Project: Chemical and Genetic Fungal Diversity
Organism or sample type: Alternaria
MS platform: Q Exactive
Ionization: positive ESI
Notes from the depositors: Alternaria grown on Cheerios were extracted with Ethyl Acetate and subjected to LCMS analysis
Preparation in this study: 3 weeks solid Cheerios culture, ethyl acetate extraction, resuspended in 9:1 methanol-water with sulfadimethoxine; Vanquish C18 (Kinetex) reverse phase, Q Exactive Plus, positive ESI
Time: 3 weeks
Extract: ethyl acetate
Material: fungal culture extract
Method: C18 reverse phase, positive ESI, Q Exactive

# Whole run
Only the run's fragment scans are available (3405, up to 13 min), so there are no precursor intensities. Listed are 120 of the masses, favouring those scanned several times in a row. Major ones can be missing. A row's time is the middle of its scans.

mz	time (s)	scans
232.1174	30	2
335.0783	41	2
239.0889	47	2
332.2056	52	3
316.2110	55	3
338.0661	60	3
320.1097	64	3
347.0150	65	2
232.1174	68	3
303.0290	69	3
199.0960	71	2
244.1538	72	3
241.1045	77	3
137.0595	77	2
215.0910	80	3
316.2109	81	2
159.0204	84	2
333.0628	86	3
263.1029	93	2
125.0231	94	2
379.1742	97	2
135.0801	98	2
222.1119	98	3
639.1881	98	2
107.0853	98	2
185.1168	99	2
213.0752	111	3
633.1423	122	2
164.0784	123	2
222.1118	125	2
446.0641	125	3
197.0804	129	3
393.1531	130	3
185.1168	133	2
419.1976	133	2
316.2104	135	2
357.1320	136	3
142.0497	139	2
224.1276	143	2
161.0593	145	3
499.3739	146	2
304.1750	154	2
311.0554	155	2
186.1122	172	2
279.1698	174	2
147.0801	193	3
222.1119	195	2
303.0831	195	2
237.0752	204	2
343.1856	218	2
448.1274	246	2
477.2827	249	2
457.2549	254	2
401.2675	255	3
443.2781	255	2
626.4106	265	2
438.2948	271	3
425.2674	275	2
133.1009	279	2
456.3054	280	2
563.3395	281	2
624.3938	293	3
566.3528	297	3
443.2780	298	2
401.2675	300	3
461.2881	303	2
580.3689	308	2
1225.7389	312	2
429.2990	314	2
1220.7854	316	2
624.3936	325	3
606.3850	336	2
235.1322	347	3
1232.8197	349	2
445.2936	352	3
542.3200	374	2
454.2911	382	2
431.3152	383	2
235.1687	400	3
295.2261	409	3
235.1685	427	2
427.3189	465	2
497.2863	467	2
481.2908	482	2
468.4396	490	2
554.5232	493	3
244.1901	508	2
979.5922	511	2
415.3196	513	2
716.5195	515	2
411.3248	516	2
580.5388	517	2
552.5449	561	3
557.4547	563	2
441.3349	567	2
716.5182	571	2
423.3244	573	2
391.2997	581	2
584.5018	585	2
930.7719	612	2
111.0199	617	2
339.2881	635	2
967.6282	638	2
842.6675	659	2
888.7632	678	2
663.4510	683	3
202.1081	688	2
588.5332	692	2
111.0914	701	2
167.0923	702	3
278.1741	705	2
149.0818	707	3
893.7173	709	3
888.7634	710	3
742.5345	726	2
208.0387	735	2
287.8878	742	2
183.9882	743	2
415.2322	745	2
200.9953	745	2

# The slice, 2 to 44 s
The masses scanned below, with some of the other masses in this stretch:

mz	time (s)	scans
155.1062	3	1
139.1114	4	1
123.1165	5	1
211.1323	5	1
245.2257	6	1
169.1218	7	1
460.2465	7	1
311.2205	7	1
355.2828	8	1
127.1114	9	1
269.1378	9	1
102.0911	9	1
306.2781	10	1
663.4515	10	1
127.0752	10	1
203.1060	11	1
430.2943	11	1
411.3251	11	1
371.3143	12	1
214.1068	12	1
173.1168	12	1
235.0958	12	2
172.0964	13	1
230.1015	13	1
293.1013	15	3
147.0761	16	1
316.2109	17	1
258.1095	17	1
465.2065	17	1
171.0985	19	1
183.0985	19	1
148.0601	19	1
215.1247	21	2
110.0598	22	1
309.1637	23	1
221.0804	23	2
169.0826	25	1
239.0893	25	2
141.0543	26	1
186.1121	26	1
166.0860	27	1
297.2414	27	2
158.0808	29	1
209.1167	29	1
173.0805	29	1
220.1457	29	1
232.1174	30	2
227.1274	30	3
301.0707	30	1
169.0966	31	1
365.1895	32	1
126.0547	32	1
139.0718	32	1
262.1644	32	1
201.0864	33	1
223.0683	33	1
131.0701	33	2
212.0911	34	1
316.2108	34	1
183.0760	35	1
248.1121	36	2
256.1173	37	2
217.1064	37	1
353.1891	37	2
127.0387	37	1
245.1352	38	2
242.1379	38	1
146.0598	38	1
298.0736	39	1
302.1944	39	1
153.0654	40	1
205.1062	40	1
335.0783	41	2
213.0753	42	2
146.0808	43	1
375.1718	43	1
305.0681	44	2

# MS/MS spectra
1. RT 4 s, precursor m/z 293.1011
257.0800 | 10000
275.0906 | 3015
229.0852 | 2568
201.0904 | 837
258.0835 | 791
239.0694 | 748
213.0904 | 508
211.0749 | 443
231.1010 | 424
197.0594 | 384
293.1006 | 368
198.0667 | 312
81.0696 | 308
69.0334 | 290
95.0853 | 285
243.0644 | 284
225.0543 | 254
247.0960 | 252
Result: [M+H]+ of Altenuene (C15H16O6); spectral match. COc1cc(O)c2c(c1)C1=CC(O)C(O)CC1(C)OC2=O.
Fragment ions: m/z 69.0334 C4H5O+ | m/z 197.0594 C13H9O2+ | m/z 201.0904 C13H13O2+ (C2H4O4 lost) | m/z 211.0749 C14H11O2+ | m/z 213.0904 C14H13O2+ (CH4O4 lost) | m/z 225.0543 C14H9O3+ | m/z 229.0852 C14H13O3+ (CH2O2 + H2O lost) | m/z 231.1010 C14H15O3+ (CH2O3 lost) | m/z 239.0694 C15H11O3+ (3 H2O lost) | m/z 257.0800 C15H13O4+ (2 H2O lost) | m/z 275.0906 C15H15O5+ (H2O lost) | m/z 293.1006 precursor

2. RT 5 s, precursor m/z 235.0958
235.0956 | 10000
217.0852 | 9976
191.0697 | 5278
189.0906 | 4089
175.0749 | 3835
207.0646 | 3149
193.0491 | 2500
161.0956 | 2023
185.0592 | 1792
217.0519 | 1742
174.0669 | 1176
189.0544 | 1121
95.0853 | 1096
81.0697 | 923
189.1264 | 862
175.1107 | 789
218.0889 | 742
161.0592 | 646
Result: Ion C13H15O4+, likely [M+H]+ of C13H14O4; structure open.
Fragment ions: m/z 81.0697 C6H9+ | m/z 95.0853 C7H11+ | m/z 161.0592 C10H9O2+ (C3H6O2 lost) | m/z 161.0956 C11H13O+ (C2H2O3 lost) | m/z 174.0669 C11H10O2+• | m/z 175.0749 C11H11O2+ (C2H4O2 lost) | m/z 185.0592 C12H9O2+ | m/z 189.0544 C11H9O3+ (C2H6O lost) | m/z 189.0906 C12H13O2+ (CH2O2 lost) | m/z 191.0697 C11H11O3+ (C2H4O lost) | m/z 193.0491 C10H9O4+ (C3H6 lost) | m/z 207.0646 C11H11O4+ (C2H4 lost) | m/z 217.0852 C13H13O3+ (H2O lost) | m/z 235.0956 precursor

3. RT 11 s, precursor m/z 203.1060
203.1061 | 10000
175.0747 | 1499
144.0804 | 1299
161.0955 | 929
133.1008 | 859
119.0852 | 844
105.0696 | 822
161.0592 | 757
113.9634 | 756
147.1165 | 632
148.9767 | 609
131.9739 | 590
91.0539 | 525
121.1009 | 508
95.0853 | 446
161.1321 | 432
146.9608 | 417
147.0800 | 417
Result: Composition C13H15O2+; not identified further.
Fragment ions: m/z 91.0539 C7H7+ | m/z 95.0853 C7H11+ | m/z 105.0696 C8H9+ (C5H6O2 lost) | m/z 119.0852 C9H11+ (C4H4O2 lost) | m/z 121.1009 C9H13+ (C4H2O2 lost) | m/z 133.1008 C10H13+ (C3H2O2 lost) | m/z 147.0800 C10H11O+ (C3H4O lost) | m/z 147.1165 C11H15+ (C2O2 lost) | m/z 161.0592 C10H9O2+ (C3H6 lost) | m/z 161.0955 C11H13O+ (C2H2O lost) | m/z 175.0747 C11H11O2+ (C2H4 lost) | m/z 203.1061 precursor

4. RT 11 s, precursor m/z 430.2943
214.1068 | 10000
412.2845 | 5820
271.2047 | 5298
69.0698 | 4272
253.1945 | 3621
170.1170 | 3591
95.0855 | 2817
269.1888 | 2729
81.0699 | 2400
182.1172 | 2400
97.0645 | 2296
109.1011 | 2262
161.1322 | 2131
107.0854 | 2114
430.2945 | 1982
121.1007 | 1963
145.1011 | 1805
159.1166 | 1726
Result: [M+H]+ of C26H39NO4; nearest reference CCC(C)c1c(O)c(C(=O)C2C3C(C)CC(C)CC3C=CC2C2(C)OC2C)c(O)n1C, or a close isomer.
Fragment ions: m/z 69.0698 C5H9+ | m/z 81.0699 C6H9+ | m/z 95.0855 C7H11+ | m/z 97.0645 C6H9O+ | m/z 107.0854 C8H11+ | m/z 109.1011 C8H13+ | m/z 121.1007 C9H13+ | m/z 145.1011 C11H13+ | m/z 159.1166 C12H15+ | m/z 161.1322 C12H17+ | m/z 170.1170 C9H16NO2+ | m/z 182.1172 C10H16NO2+ | m/z 214.1068 C10H16NO4+ | m/z 412.2845 C26H38NO3+ (H2O lost) | m/z 430.2945 precursor

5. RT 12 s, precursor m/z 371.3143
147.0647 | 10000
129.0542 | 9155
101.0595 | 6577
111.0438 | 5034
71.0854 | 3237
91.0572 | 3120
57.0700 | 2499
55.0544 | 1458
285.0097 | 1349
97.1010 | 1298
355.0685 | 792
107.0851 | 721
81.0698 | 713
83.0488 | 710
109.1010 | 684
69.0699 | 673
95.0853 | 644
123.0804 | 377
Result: [M+H]+ of C22H42O4. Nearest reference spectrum Di(2-ethylhexyl) adipate, CCCCC(CC)COC(=O)CCCCC(=O)OCC(CC)CCCC; the fit is partial, so an isomer is as likely.
Fragment ions: m/z 55.0544 C4H7+ | m/z 57.0700 C4H9+ | m/z 71.0854 C5H11+ | m/z 83.0488 C5H7O+ | m/z 101.0595 C5H9O2+ | m/z 111.0438 C6H7O2+ | m/z 129.0542 C6H9O3+ | m/z 147.0647 C6H11O4+

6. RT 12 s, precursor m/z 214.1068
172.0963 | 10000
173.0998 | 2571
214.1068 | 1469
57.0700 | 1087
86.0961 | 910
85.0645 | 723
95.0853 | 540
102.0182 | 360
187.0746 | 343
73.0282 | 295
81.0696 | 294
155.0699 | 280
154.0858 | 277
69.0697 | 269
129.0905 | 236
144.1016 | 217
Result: Composition C10H16NO4+; not identified further. May be an in-source fragment.
Fragment ions: m/z 57.0700 C4H9+ | m/z 85.0645 C5H9O+ | m/z 86.0961 C5H12N+ | m/z 95.0853 C7H11+ | m/z 172.0963 C8H14NO3+ (C2H2O lost) | m/z 214.1068 precursor

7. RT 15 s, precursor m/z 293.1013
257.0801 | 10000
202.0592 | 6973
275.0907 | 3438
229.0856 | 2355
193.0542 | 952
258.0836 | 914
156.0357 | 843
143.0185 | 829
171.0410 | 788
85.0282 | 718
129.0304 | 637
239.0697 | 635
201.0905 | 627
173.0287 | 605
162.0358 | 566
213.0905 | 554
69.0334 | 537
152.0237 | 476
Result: [M+H]+ of C15H16O6; probably Altenuene, COc1cc(O)c2c(c1)C1=CC(O)C(O)CC1(C)OC2=O or a near isomer.
Structure candidates for C15H16O6 [M+H]+, most likely first: Altenuene, COc1cc(O)c2c(c1)C1=CC(O)C(O)CC1(C)OC2=O 47% | COc1cc(O)c2c(c1)C1=C(C)CC(O)C(O)C1OC2=O 3% | other 50%
Fragment ions: m/z 69.0334 C4H5O+ | m/z 85.0282 C4H5O2+ | m/z 201.0905 C13H13O2+ (C2H4O4 lost) | m/z 213.0905 C14H13O2+ (CH4O4 lost) | m/z 229.0856 C14H13O3+ (CH2O2 + H2O lost) | m/z 239.0697 C15H11O3+ (3 H2O lost) | m/z 257.0801 C15H13O4+ (2 H2O lost) | m/z 275.0907 C15H15O5+ (H2O lost)

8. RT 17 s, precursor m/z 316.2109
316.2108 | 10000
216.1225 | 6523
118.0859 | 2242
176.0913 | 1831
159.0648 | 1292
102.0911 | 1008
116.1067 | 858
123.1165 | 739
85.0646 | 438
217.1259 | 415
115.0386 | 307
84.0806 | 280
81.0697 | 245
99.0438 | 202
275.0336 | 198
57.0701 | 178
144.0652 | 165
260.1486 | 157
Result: Tentatively COC(=O)CCC(=O)OCCN1C(C)(C)CC(O)CC1(C)C (C16H29NO5, [M+H]+).
Structure candidates for C16H29NO5 [M+H]+, most likely first: COC(=O)CCC(=O)OCCN1C(C)(C)CC(O)CC1(C)C 63% | C=C(CC(=O)OC)OOCCN1C(C)(C)CC(O)CC1(C)C 6% | COC(=O)CCC(=O)OCCN1C(C)(C)CCC(O)C1(C)C 3% | other 28%
Fragment ions: m/z 84.0806 C5H10N+ | m/z 85.0646 C5H9O+ | m/z 102.0911 C5H12NO+ | m/z 115.0386 C5H7O3+ | m/z 116.1067 C6H14NO+ | m/z 118.0859 C5H12NO2+ | m/z 123.1165 C9H15+ | m/z 159.0648 C7H11O4+ | m/z 176.0913 C7H14NO4+ | m/z 216.1225 C10H18NO4+ | m/z 316.2108 precursor

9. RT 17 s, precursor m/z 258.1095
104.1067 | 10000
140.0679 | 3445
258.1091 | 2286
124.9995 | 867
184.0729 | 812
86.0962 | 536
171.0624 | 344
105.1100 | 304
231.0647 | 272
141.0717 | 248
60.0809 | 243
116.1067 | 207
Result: Composition C8H21NO6P+; not identified further. Likely class: Glycerophospholipids.
Fragment ions: m/z 86.0962 C5H12N+ | m/z 104.1067 C5H14NO+ | m/z 124.9995 C2H6O4P+ | m/z 184.0729 C5H15NO4P+ (C3H6O2 lost) | m/z 258.1091 precursor

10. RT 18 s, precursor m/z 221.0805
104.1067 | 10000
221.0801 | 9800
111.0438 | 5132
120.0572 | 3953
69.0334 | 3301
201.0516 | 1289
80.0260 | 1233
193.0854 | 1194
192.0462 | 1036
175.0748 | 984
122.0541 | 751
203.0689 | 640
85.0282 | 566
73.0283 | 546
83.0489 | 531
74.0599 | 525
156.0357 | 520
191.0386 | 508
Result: Composition C12H13O4+; not identified further. This scan alone may not settle the call.
Fragment ions: m/z 69.0334 C4H5O+ | m/z 73.0283 C3H5O2+ | m/z 80.0260 C5H4O+• | m/z 83.0489 C5H7O+ | m/z 85.0282 C4H5O2+ | m/z 111.0438 C6H7O2+ | m/z 120.0572 C8H8O+• | m/z 175.0748 C11H11O2+ (CH2O2 lost) | m/z 193.0854 C11H13O3+ (CO lost) | m/z 203.0689 C12H11O3+ (H2O lost) | m/z 221.0801 precursor

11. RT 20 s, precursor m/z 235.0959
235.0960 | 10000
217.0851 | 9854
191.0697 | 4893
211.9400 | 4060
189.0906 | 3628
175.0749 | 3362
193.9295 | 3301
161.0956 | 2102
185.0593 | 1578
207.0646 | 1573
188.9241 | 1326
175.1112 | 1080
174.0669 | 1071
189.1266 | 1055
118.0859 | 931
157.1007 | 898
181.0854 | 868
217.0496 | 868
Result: Ion C13H15O4+, likely [M+H]+ of C13H14O4; structure open.
Fragment ions: m/z 157.1007 C12H13+ (CH2O4 lost) | m/z 161.0956 C11H13O+ (C2H2O3 lost) | m/z 174.0669 C11H10O2+• | m/z 175.0749 C11H11O2+ (C2H4O2 lost) | m/z 181.0854 C10H13O3+ (C3H2O lost) | m/z 185.0593 C12H9O2+ | m/z 189.0906 C12H13O2+ (CH2O2 lost) | m/z 191.0697 C11H11O3+ (C2H4O lost) | m/z 207.0646 C11H11O4+ (C2H4 lost) | m/z 217.0851 C13H13O3+ (H2O lost) | m/z 235.0960 precursor

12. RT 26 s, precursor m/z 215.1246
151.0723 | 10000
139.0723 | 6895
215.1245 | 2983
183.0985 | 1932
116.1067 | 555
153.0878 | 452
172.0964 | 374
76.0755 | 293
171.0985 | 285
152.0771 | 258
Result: Tentatively 2-N,4-N-bis(methoxymethyl)-1,3,5-triazine-2,4,6-triamine, COCNc1nc(N)nc(NCOC)n1 (C7H14N6O2, [M+H]+).
Structure candidates for C7H14N6O2 [M+H]+, most likely first: 2-N,4-N-bis(methoxymethyl)-1,3,5-triazine-2,4,6-triamine, COCNc1nc(N)nc(NCOC)n1 67% | 2-N,2-N-bis(methoxymethyl)-1,3,5-triazine-2,4,6-triamine, COCN(COC)c1nc(N)nc(N)n1 10% | other 23%
Fragment ions: m/z 183.0985 C6H11N6O+ (CH4O lost) | m/z 215.1245 precursor

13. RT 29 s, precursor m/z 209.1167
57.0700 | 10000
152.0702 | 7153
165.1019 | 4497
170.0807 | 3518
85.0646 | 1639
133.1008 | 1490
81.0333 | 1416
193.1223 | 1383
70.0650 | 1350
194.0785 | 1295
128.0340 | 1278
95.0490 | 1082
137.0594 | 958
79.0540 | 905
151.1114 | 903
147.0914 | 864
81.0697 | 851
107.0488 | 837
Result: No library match. No confident formula. By mass alone: 165.1019 C9H13N2O+, 152.0702 C8H10NO2+, 151.1114 C10H15O+, 147.0914 C9H11N2+, 137.0594 C8H9O2+, 133.1008 C10H13+, 107.0488 C7H7O+, 95.0490 C6H7O+, 85.0646 C5H9O+, 81.0697 C6H9+, 81.0333 C5H5O+, 79.0540 C6H7+, 70.0650 C4H8N+, 57.0700 C4H9+.

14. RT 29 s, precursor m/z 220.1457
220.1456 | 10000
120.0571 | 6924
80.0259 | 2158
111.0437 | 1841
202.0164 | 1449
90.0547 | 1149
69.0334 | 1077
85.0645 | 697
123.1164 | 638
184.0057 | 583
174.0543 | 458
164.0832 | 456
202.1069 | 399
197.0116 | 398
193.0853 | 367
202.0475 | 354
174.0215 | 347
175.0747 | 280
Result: Ion C11H23ClNO+, likely [M+H]+ of C11H22ClNO; structure open.
Structure candidates for C11H22ClNO [M+H]+, most likely first: CC1(C)CC(O)CC(C)(C)N1CCCl (in silico) 13% | other 87%
Fragment ions: m/z 69.0334 C4H5O+ | m/z 80.0259 C2H7ClN+ | m/z 85.0645 C5H9O+ | m/z 120.0571 C5H11ClN+ | m/z 123.1164 C9H15+ | m/z 164.0832 C7H15ClNO+ (C4H8 lost) | m/z 220.1456 precursor

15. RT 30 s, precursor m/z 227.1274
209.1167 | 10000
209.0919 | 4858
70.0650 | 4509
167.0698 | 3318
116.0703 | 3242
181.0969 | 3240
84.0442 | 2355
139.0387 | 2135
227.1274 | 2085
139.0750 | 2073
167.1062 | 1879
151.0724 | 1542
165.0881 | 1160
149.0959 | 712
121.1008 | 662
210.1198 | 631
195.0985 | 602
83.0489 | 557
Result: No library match. No confident formula. Mass differences fit H2O to 209.1167, C2H4O2 to 167.1062. By mass alone: 149.0959 C10H13O+, 139.0750 C8H11O2+, 139.0387 C7H7O3+, 121.1008 C9H13+, 83.0489 C5H7O+, 70.0650 C4H8N+. Often a marker: 70.0650 (proline immonium); isomers are possible.

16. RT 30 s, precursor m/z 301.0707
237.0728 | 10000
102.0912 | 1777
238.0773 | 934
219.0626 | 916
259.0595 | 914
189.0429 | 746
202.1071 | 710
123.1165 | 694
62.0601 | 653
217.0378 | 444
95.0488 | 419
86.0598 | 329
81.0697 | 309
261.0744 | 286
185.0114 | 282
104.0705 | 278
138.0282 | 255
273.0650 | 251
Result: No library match. No confident formula. By mass alone: 102.0912 C5H12NO+, 62.0601 C2H8NO+.

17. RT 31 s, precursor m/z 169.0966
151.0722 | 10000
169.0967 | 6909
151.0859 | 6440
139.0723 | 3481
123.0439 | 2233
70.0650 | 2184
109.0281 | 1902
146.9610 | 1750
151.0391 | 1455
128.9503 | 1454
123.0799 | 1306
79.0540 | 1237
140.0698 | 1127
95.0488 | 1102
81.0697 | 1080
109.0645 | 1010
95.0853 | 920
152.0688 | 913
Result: Tentative composition C8H13N2O2+.

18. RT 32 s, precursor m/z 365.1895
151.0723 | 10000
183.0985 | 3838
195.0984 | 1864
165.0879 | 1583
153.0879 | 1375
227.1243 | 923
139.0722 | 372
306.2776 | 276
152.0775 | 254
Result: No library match. No confident formula.

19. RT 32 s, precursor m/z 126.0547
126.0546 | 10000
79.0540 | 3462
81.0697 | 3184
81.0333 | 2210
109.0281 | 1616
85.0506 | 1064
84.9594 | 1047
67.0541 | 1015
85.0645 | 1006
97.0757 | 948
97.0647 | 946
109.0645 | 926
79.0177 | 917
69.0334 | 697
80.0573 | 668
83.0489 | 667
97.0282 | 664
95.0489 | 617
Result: Composition C6H8NO2+; not identified further.

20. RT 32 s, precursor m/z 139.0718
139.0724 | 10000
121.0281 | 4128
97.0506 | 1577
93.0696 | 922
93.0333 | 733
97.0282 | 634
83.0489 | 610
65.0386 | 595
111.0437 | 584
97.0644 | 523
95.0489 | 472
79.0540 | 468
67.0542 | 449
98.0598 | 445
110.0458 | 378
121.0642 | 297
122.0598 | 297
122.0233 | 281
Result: Composition C4H7N6+; not identified further. This scan alone may not settle the call.

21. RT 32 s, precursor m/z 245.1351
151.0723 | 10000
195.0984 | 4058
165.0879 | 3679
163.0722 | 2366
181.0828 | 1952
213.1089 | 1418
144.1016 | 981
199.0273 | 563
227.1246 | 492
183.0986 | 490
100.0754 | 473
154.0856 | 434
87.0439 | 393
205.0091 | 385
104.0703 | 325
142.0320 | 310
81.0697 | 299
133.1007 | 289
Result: Tentative composition C8H17N6O3+. This scan alone may not settle the call.
Structure candidates for C8H16N6O3 [M+H]+, most likely first: COCNc1nc(NCO)nc(NCOC)n1 25% | COCN(COC)c1nc(N)nc(NCO)n1 11% | other 64%
Fragment ions: m/z 100.0754 C5H10NO+ | m/z 163.0722 C6H7N6+ | m/z 165.0879 C6H9N6+ | m/z 181.0828 C6H9N6O+ | m/z 183.0986 C6H11N6O+ (C2H6O2 lost) | m/z 195.0984 C7H11N6O+ | m/z 213.1089 C7H13N6O2+ (CH4O lost) | m/z 227.1246 C8H15N6O2+ (H2O lost)

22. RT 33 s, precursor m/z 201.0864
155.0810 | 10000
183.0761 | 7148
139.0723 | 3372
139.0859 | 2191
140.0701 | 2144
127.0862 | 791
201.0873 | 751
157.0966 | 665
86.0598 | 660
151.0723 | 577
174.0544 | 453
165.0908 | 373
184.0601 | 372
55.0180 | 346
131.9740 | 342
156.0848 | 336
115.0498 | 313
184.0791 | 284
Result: Ion C8H13N2O4+, likely [M+H]+ of C8H12N2O4; structure open.
Fragment ions: m/z 86.0598 C4H8NO+ | m/z 127.0862 C6H11N2O+ (C2H2O3 lost) | m/z 139.0859 C7H11N2O+ (CH2O3 lost) | m/z 140.0701 C7H10NO2+ (CH3NO2 lost) | m/z 155.0810 C7H11N2O2+ (CH2O2 lost) | m/z 157.0966 C7H13N2O2+ (CO2 lost) | m/z 183.0761 C8H11N2O3+ (H2O lost) | m/z 201.0873 precursor

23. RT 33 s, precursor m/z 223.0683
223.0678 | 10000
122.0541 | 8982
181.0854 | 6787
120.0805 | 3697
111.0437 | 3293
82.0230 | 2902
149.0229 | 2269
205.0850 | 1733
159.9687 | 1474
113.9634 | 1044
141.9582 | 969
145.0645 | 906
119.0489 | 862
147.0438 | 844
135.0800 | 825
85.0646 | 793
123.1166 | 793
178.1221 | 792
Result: Elutes with scan 22, and together they fit one molecule, C8H12N2O4, as [M+H]+ there and [M+Na]+ here. The ion is then C8H12N2NaO4+.

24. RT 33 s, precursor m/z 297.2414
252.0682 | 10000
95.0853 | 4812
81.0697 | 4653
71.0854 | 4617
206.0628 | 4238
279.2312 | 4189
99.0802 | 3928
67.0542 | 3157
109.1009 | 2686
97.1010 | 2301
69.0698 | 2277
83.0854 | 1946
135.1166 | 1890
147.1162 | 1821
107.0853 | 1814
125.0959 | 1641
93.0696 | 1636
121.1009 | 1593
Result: Composition C18H33O3+; not identified further.
Fragment ions: m/z 67.0542 C5H7+ | m/z 69.0698 C5H9+ | m/z 71.0854 C5H11+ | m/z 81.0697 C6H9+ | m/z 83.0854 C6H11+ | m/z 93.0696 C7H9+ | m/z 95.0853 C7H11+ | m/z 97.1010 C7H13+ | m/z 99.0802 C6H11O+ | m/z 107.0853 C8H11+ | m/z 109.1009 C8H13+ | m/z 121.1009 C9H13+ | m/z 125.0959 C8H13O+ | m/z 135.1166 C10H15+ | m/z 147.1162 C11H15+ | m/z 279.2312 C18H31O2+ (H2O lost)

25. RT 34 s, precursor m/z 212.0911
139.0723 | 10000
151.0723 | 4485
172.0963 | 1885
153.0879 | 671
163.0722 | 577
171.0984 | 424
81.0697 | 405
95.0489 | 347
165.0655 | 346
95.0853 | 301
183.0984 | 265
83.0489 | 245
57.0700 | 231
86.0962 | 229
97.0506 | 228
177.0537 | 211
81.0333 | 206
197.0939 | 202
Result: Composition C10H14NO4+; not identified further. This scan alone may not settle the call. Some main peaks are unassigned, so the spectrum may be mixed.

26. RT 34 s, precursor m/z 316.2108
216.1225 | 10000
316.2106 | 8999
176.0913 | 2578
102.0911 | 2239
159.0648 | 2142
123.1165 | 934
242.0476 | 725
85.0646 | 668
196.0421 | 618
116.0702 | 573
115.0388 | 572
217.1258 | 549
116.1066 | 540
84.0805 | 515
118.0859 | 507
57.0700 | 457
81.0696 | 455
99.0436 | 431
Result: Tentatively COC(=O)CCC(=O)OCCN1C(C)(C)CC(O)CC1(C)C (C16H29NO5, [M+H]+).
Structure candidates for C16H29NO5 [M+H]+, most likely first: COC(=O)CCC(=O)OCCN1C(C)(C)CC(O)CC1(C)C 63% | C=C(CC(=O)OC)OOCCN1C(C)(C)CC(O)CC1(C)C 6% | COC(=O)CCC(=O)OCCN1C(C)(C)CCC(O)C1(C)C 3% | other 28%
Fragment ions: m/z 57.0700 C4H9+ | m/z 81.0696 C6H9+ | m/z 84.0805 C5H10N+ | m/z 85.0646 C5H9O+ | m/z 99.0436 C5H7O2+ | m/z 102.0911 C5H12NO+ | m/z 115.0388 C5H7O3+ | m/z 116.0702 C5H10NO2+ | m/z 116.1066 C6H14NO+ | m/z 118.0859 C5H12NO2+ | m/z 123.1165 C9H15+ | m/z 159.0648 C7H11O4+ | m/z 176.0913 C7H14NO4+ | m/z 216.1225 C10H18NO4+ | m/z 316.2106 precursor

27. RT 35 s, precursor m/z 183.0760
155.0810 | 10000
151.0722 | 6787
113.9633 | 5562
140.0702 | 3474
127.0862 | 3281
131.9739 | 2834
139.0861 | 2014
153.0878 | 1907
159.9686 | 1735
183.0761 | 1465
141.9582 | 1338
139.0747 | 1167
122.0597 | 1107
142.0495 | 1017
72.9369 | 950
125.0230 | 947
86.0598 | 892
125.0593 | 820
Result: Comes out with scan 22, and together they fit one molecule, C8H12N2O4, as [M+H]+ there and [M+H-H2O]+ here. [M+H-H2O]+ of C8H12N2O4; a weak lead is 4-(3-methyl-2,5-dioxoimidazolidin-1-yl)butanoic acid, CN1CC(=O)N(CCCC(=O)O)C1=O or something close to it.

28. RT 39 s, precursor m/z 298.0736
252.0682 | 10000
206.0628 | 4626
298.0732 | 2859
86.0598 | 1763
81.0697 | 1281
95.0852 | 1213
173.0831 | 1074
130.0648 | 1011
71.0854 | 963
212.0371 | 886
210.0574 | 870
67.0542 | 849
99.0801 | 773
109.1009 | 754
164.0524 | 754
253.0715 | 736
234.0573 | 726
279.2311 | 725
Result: Ion C13H16NO5S+, likely [M+H]+ of C13H15NO5S; structure open.
Fragment ions: m/z 67.0542 C5H7+ | m/z 71.0854 C5H11+ | m/z 81.0697 C6H9+ | m/z 86.0598 C4H8NO+ | m/z 95.0852 C7H11+ | m/z 99.0801 C6H11O+ | m/z 109.1009 C8H13+ | m/z 130.0648 C9H8N+ | m/z 164.0524 C9H10NS+ | m/z 173.0831 C11H11NO+• | m/z 206.0628 C11H12NOS+ (C2H4O4 lost) | m/z 210.0574 C10H12NO2S+ (C3H4O3 lost) | m/z 212.0371 C9H10NO3S+ (C4H6O2 lost) | m/z 234.0573 C12H12NO2S+ (CH2O2 + H2O lost) | m/z 252.0682 C12H14NO3S+ (CH2O2 lost) | m/z 298.0732 precursor

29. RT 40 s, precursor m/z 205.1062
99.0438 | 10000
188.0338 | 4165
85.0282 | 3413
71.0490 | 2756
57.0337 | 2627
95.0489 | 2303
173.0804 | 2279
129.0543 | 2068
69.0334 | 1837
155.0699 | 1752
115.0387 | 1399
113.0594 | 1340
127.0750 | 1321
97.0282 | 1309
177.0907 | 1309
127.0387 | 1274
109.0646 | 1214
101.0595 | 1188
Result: Composition C9H17O5+; not identified further.
Fragment ions: m/z 57.0337 C3H5O+ | m/z 69.0334 C4H5O+ | m/z 71.0490 C4H7O+ | m/z 85.0282 C4H5O2+ | m/z 95.0489 C6H7O+ | m/z 97.0282 C5H5O2+ | m/z 99.0438 C5H7O2+ | m/z 101.0595 C5H9O2+ | m/z 109.0646 C7H9O+ | m/z 113.0594 C6H9O2+ (C3H8O3 lost) | m/z 115.0387 C5H7O3+ (C4H10O2 lost) | m/z 127.0387 C6H7O3+ | m/z 127.0750 C7H11O2+ (C2H6O3 lost) | m/z 129.0543 C6H9O3+ (C3H8O2 lost) | m/z 155.0699 C8H11O3+ | m/z 173.0804 C8H13O4+ (CH4O lost)

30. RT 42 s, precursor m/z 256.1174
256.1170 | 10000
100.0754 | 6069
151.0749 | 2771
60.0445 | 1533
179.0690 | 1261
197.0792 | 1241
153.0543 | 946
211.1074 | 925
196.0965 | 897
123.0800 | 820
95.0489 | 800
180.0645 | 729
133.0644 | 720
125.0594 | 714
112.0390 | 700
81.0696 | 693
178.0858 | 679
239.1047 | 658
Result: Composition C12H18NO5+; not identified further.
Structure candidates for C12H17NO5 [M+H]+, most likely first: Rubrobramide, CC(C)CC12NC(=O)C3(O)C(=O)CC(C)(OC13)O2 10% | CCC(C)C12NC(=O)C3(O)C(=O)CC(C)(OC31)O2 3% | other 87%
Fragment ions: m/z 60.0445 C2H6NO+ | m/z 81.0696 C6H9+ | m/z 95.0489 C6H7O+ | m/z 100.0754 C5H10NO+ | m/z 112.0390 C5H6NO2+ | m/z 123.0800 C8H11O+ | m/z 125.0594 C7H9O2+ | m/z 133.0644 C9H9O+ | m/z 151.0749 C9H11O2+ | m/z 153.0543 C8H9O3+ | m/z 178.0858 C10H12NO2+ (C2H6O3 lost) | m/z 179.0690 C10H11O3+ (C2H7NO2 lost) | m/z 180.0645 C9H10NO3+ (C3H8O2 lost) | m/z 196.0965 C10H14NO3+ (C2H4O2 lost) | m/z 256.1170 precursor

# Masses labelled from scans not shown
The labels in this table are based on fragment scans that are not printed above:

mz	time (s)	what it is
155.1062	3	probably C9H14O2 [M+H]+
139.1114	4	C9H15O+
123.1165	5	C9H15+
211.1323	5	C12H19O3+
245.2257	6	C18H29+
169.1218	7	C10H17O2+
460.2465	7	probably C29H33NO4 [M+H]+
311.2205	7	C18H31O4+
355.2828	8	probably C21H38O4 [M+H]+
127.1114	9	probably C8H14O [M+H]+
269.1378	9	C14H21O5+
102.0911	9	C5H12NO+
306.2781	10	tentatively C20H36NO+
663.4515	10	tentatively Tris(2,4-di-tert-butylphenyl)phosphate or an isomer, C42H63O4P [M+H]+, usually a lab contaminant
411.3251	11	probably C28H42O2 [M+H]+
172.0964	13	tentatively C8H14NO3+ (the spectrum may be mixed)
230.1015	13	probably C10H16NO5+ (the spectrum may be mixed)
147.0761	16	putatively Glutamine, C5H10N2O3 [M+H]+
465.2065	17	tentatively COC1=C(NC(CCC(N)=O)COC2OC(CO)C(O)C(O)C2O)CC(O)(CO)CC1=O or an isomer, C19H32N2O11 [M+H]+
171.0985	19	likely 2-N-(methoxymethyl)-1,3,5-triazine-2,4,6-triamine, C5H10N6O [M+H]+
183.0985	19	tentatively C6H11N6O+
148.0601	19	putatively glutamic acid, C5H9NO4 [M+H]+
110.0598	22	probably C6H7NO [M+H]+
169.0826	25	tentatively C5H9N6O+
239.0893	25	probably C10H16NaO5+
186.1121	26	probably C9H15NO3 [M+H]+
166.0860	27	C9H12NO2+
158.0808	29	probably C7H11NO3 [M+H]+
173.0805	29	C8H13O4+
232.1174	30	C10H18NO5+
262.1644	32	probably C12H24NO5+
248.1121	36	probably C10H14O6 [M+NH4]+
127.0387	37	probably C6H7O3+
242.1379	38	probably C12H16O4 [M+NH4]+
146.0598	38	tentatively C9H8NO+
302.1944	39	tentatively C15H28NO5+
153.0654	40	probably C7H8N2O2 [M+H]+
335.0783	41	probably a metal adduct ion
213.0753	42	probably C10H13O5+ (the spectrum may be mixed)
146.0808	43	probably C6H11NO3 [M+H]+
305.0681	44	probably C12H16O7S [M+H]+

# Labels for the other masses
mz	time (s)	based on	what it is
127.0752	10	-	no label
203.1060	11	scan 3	C13H15O2+
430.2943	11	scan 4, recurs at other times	tentatively CCC(C)c1c(O)c(C(=O)C2C3C(C)CC(C)CC3C=CC2C2(C)OC2C)c(O)n1C or an isomer, C26H39NO4 [M+H]+ (perhaps background, or a peak's tail)
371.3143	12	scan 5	tentatively Di(2-ethylhexyl) adipate or an isomer, C22H42O4 [M+H]+, usually a lab contaminant
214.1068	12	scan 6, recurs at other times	C10H16NO4+ (perhaps background, or a peak's tail)
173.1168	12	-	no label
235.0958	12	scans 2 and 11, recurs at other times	probably C13H14O4 [M+H]+ (perhaps background, or a peak's tail)
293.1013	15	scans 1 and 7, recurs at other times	putatively Altenuene, C15H16O6 [M+H]+ (perhaps background, or a peak's tail)
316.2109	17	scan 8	tentatively COC(=O)CCC(=O)OCCN1C(C)(C)CC(O)CC1(C)C, C16H29NO5 [M+H]+, usually a lab contaminant
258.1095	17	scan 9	C8H21NO6P+
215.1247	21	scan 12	tentatively 2-N,4-N-bis(methoxymethyl)-1,3,5-triazine-2,4,6-triamine, C7H14N6O2 [M+H]+, usually a lab contaminant
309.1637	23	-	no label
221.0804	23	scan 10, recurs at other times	probably C12H13O4+ (perhaps background, or a peak's tail)
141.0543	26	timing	probably [M+H-NH3]+ of the molecule that gives 158.0808 (C7H11NO3)
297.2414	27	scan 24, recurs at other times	C18H33O3+ (perhaps background, or a peak's tail)
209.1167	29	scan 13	no label
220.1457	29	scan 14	probably C11H22ClNO [M+H]+
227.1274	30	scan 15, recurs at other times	no label (perhaps background, or a peak's tail)
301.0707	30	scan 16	no label
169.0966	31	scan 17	tentatively C8H13N2O2+
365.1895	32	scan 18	no label
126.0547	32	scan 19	probably C6H8NO2+
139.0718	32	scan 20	probably C4H7N6+
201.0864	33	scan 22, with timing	probably [M+H]+ of the molecule that gives 183.0760 (C8H12N2O4)
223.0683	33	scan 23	probably C8H12N2NaO4+
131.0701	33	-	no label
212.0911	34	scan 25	probably C10H14NO4+ (the spectrum may be mixed)
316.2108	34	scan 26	tentatively COC(=O)CCC(=O)OCCN1C(C)(C)CC(O)CC1(C)C, C16H29NO5 [M+H]+, usually a lab contaminant
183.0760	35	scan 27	tentatively 4-(3-methyl-2,5-dioxoimidazolidin-1-yl)butanoic acid or an isomer, C8H12N2O4 [M+H-H2O]+
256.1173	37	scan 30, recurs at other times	C12H18NO5+ (perhaps background, or a peak's tail)
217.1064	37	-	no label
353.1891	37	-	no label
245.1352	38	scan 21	tentatively C8H17N6O3+
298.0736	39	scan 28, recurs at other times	probably C13H15NO5S [M+H]+ (perhaps background, or a peak's tail)
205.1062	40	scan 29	C9H17O5+
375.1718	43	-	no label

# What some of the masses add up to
- At 29 s, 2 masses probably come from one molecule, C7H11NO3: 158.0808 [M+H]+ and 141.0543 [M+H-NH3]+.
- At 35 s, 2 masses probably come from one molecule, tentatively 4-(3-methyl-2,5-dioxoimidazolidin-1-yl)butanoic acid or an isomer (C8H12N2O4): 183.0760 [M+H-H2O]+ and 201.0864 [M+H]+.